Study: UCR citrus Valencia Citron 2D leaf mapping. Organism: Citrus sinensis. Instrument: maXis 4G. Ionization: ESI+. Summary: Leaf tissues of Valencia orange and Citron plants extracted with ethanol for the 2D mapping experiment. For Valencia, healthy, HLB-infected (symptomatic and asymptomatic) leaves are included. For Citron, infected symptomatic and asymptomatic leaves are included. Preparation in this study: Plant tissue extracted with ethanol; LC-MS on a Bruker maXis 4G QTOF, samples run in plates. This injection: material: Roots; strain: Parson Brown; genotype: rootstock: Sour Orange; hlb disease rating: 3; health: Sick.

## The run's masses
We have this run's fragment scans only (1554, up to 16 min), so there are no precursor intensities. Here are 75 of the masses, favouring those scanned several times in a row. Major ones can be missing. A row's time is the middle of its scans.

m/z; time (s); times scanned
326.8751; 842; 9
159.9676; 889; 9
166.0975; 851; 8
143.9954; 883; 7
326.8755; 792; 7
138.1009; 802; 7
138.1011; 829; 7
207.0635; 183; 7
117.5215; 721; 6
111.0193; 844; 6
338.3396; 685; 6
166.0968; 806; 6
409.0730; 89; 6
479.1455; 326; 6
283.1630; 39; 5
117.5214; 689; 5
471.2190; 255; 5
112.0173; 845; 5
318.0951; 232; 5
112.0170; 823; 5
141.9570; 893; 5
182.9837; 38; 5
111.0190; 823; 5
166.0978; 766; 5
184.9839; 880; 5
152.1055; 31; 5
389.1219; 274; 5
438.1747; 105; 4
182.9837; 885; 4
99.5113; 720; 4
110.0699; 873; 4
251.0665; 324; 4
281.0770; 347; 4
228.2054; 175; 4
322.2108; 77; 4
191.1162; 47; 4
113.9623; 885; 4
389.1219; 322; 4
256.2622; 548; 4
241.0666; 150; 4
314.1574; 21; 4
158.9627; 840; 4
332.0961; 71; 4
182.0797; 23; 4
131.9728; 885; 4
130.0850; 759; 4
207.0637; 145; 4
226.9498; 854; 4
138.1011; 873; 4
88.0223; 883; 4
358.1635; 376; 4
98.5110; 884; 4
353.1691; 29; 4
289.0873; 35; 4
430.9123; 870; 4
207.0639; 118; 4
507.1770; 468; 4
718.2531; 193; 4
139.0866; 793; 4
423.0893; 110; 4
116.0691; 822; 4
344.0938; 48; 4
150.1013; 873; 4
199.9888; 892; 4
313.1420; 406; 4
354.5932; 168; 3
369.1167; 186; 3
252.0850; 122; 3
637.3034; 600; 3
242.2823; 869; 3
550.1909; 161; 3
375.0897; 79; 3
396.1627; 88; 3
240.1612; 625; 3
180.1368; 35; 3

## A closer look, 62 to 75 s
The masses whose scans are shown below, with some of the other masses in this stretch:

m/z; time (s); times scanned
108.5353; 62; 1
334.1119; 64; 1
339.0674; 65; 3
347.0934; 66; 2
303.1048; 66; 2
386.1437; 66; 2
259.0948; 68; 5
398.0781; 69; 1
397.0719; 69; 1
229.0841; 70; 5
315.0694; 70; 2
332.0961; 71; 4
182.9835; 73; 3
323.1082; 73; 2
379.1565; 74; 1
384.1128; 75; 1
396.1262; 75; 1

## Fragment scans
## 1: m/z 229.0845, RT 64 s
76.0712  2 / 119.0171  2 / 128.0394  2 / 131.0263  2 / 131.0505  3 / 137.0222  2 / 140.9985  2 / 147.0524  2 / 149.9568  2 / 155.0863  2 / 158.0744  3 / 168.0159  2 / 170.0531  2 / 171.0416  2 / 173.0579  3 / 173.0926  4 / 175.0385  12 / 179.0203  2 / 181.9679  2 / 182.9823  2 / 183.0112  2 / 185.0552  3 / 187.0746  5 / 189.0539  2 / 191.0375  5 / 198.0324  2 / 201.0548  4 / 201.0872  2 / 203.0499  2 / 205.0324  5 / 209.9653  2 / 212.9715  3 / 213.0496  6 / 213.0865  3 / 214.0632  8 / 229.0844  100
Composition C14H13O3+; not identified further. This scan alone may not settle the call.

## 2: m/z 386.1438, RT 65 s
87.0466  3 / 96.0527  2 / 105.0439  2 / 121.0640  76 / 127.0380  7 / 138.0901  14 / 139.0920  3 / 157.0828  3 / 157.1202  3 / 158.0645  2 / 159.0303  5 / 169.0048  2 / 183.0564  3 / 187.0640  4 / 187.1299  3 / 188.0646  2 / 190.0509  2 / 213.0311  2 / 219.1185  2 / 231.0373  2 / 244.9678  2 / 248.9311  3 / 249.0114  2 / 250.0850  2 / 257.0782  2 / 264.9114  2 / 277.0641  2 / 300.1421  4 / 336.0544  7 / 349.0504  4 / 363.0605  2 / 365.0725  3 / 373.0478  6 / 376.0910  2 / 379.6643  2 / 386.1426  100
C17H24NO9+; most likely C17H23NO9 as [M+H]+. No structure assigned. This scan alone may not settle the call.
Possible structures for C17H23NO9 [M+H]+ (probability):
NCCc1ccc(OC2OC(COC(=O)CC(=O)O)C(O)C(O)C2O)cc1 (in silico), p=17%
not listed, p=83%
Annotated peaks:
m/z 121.0640 C8H9O+
m/z 127.0380 C6H7O3+
m/z 138.0901 C8H12NO+
m/z 157.1202 C9H17O2+
m/z 187.1299 C10H19O3+ (loss of C7H5NO6)
m/z 300.1421 C14H22NO6+ (loss of C3H2O3)
m/z 386.1426 precursor

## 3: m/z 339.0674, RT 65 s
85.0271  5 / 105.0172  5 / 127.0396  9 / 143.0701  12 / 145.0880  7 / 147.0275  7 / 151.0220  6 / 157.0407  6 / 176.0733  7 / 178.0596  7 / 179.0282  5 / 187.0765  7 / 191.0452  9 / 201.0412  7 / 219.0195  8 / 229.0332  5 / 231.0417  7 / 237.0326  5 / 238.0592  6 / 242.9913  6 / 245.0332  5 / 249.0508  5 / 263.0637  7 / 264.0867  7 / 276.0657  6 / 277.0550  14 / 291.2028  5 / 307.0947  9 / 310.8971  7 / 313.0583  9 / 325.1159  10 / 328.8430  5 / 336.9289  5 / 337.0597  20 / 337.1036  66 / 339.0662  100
Best ion formula, uncertain: C13H16NaO9+. Another ion of the same compound would help confirm this.

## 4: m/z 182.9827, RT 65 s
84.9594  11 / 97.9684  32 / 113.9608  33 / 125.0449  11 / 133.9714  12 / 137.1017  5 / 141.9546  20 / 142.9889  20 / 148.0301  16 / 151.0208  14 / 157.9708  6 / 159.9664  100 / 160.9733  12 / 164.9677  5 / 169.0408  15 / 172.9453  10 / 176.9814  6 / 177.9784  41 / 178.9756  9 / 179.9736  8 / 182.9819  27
Likely inorganic or metal-containing ion. This scan alone may not settle the call.

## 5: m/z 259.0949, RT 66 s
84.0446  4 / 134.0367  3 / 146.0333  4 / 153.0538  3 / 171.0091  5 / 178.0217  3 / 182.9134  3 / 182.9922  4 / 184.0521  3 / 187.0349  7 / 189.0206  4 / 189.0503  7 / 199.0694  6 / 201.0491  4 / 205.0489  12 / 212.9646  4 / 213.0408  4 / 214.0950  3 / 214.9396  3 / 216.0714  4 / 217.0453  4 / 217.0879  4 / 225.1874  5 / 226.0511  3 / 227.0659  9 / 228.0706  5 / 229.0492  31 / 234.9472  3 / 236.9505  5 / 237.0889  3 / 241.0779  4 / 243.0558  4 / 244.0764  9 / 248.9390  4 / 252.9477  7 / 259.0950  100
Best ion formula, uncertain: C15H15O4+.

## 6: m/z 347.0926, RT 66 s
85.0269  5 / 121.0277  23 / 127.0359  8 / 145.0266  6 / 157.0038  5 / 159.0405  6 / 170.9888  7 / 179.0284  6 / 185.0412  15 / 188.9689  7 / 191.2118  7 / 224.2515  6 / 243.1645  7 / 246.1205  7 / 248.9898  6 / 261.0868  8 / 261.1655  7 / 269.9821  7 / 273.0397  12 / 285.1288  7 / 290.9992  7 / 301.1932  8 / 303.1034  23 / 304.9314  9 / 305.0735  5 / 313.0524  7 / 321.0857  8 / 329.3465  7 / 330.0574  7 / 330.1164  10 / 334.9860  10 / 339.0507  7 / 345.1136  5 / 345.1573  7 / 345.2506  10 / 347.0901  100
Composition C12H20NaO10+; not identified further. Another ion of the same compound would help confirm this.

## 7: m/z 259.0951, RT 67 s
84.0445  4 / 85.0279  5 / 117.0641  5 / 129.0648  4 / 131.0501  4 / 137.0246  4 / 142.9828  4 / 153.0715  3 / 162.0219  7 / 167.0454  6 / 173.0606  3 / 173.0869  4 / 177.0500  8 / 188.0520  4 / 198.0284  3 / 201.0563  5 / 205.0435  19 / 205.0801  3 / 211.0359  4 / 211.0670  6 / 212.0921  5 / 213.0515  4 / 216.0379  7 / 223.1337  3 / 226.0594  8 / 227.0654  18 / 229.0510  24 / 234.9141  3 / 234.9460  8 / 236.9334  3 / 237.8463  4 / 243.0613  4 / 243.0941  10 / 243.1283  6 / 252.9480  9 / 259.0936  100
Composition C15H15O4+; not identified further. This scan alone may not settle the call.

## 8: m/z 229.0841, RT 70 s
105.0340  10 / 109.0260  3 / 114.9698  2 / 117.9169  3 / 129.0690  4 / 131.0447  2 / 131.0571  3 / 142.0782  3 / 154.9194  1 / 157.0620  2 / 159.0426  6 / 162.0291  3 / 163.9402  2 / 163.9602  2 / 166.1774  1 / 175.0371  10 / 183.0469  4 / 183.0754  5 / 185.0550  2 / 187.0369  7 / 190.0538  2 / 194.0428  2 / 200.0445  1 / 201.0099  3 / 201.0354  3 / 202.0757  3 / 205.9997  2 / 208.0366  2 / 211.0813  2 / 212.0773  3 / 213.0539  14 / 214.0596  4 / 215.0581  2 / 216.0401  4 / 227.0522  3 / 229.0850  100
Composition C14H13O3+; not identified further. This scan alone may not settle the call.

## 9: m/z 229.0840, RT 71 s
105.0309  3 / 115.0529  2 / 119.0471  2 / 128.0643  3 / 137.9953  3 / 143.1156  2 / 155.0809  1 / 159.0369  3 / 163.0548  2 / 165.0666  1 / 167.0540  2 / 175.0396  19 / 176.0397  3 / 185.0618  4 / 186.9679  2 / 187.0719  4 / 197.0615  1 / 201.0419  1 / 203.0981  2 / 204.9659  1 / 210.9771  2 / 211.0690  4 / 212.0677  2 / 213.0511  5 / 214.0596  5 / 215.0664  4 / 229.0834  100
Composition C14H13O3+; not identified further. This scan alone may not settle the call.

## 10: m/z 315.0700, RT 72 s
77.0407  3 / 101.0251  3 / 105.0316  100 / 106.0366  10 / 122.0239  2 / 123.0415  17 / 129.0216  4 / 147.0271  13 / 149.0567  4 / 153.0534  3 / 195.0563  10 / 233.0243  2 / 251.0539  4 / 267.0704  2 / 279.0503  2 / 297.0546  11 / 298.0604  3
Best ion formula, uncertain: C13H15O9+. Another ion of the same compound would help confirm this.
Annotated peaks:
m/z 105.0316 C7H5O+
m/z 123.0415 C7H7O2+ (loss of C6H8O7)
m/z 147.0271 C5H7O5+ (loss of C8H8O4)
m/z 251.0539 C12H11O6+ (loss of CH2O2 + H2O)

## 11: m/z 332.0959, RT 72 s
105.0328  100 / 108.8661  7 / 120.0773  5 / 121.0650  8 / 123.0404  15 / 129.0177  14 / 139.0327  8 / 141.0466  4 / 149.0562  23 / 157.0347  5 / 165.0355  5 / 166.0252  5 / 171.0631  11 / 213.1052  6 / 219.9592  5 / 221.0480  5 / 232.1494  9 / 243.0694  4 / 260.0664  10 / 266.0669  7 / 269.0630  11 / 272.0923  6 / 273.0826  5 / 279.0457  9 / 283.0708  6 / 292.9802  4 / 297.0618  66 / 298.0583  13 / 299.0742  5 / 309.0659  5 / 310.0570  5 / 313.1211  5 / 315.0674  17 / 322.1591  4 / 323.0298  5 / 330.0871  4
Best ion formula, uncertain: C13H18NO9+. This scan alone may not settle the call.
Annotated peaks:
m/z 105.0328 C7H5O+
m/z 121.0650 C8H9O+
m/z 129.0177 C5H5O4+
m/z 171.0631 C8H11O4+ (loss of C5H7NO5)
m/z 243.0694 C7H15O9+ (loss of C6H3N)
m/z 269.0630 C12H13O7+ (loss of CH5NO2)
m/z 279.0457 C13H11O7+ (loss of 2 H2O + NH3)
m/z 315.0674 C13H15O9+ (loss of NH3)

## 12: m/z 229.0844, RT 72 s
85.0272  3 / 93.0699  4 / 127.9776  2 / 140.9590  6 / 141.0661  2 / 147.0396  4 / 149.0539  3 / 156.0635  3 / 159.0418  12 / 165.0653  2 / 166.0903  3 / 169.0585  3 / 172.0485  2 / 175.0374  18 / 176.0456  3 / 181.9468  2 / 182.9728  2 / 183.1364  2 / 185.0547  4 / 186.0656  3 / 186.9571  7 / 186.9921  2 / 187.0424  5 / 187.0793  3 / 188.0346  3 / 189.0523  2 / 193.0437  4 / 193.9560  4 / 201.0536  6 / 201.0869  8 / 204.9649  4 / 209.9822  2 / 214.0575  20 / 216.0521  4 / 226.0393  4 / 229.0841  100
Composition C14H13O3+; not identified further. This scan alone may not settle the call.

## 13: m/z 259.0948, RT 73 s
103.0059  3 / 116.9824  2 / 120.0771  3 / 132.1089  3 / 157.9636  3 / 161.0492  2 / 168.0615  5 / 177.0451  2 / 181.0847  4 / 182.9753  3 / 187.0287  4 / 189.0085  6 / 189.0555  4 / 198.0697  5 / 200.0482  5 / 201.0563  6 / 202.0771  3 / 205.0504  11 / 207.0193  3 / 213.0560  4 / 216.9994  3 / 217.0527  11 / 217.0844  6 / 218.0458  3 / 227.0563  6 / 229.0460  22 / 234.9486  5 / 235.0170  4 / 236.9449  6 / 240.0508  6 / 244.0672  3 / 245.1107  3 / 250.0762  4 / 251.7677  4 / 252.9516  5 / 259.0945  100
Composition C15H15O4+; not identified further. This scan alone may not settle the call.

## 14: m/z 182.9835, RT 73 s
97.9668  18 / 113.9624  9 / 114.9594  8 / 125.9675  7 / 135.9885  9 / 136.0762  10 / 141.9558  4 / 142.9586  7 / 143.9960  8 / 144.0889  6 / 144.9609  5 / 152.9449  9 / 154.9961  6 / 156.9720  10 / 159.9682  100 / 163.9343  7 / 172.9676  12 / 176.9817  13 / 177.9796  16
Likely inorganic or metal-containing ion. This scan alone may not settle the call.

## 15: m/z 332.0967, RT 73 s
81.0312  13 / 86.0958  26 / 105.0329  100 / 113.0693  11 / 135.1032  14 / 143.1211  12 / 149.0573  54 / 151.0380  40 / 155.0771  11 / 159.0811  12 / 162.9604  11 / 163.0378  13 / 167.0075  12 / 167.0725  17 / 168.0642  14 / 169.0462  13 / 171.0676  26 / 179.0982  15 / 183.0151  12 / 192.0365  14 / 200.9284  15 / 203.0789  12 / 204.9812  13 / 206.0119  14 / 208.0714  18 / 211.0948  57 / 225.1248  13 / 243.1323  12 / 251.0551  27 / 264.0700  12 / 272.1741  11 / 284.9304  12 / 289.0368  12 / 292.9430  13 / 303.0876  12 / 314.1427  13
Composition C13H18NO9+; not identified further. This scan alone may not settle the call.
Annotated peaks:
m/z 105.0329 C7H5O+
m/z 149.0573 C9H9O2+ (loss of C4H9NO7)
m/z 151.0380 C8H7O3+ (loss of C5H11NO6)
m/z 163.0378 C9H7O3+ (loss of C4H11NO6)
m/z 168.0642 C8H10NO3+ (loss of C5H8O6)
m/z 211.0948 C11H15O4+ (loss of C2H3NO5)
m/z 251.0551 C12H11O6+
m/z 264.0700 C9H14NO8+ (loss of C4H4O)

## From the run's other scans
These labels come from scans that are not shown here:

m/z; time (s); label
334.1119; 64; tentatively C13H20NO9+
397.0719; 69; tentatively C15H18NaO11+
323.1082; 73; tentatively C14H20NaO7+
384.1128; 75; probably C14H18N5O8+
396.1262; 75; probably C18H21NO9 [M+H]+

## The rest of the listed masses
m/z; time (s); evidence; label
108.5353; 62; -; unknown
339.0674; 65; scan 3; tentatively C13H16NaO9+
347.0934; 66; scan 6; probably C12H20NaO10+
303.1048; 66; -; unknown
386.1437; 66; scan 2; probably C17H23NO9 [M+H]+
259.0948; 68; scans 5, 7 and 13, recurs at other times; tentatively C15H15O4+ (perhaps background, or a peak's tail)
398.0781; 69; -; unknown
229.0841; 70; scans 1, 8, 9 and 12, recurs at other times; probably C14H13O3+ (perhaps background, or a peak's tail)
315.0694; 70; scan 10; tentatively C13H15O9+
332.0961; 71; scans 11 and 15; tentatively C13H18NO9+
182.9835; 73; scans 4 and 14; probably an inorganic or metal-containing ion
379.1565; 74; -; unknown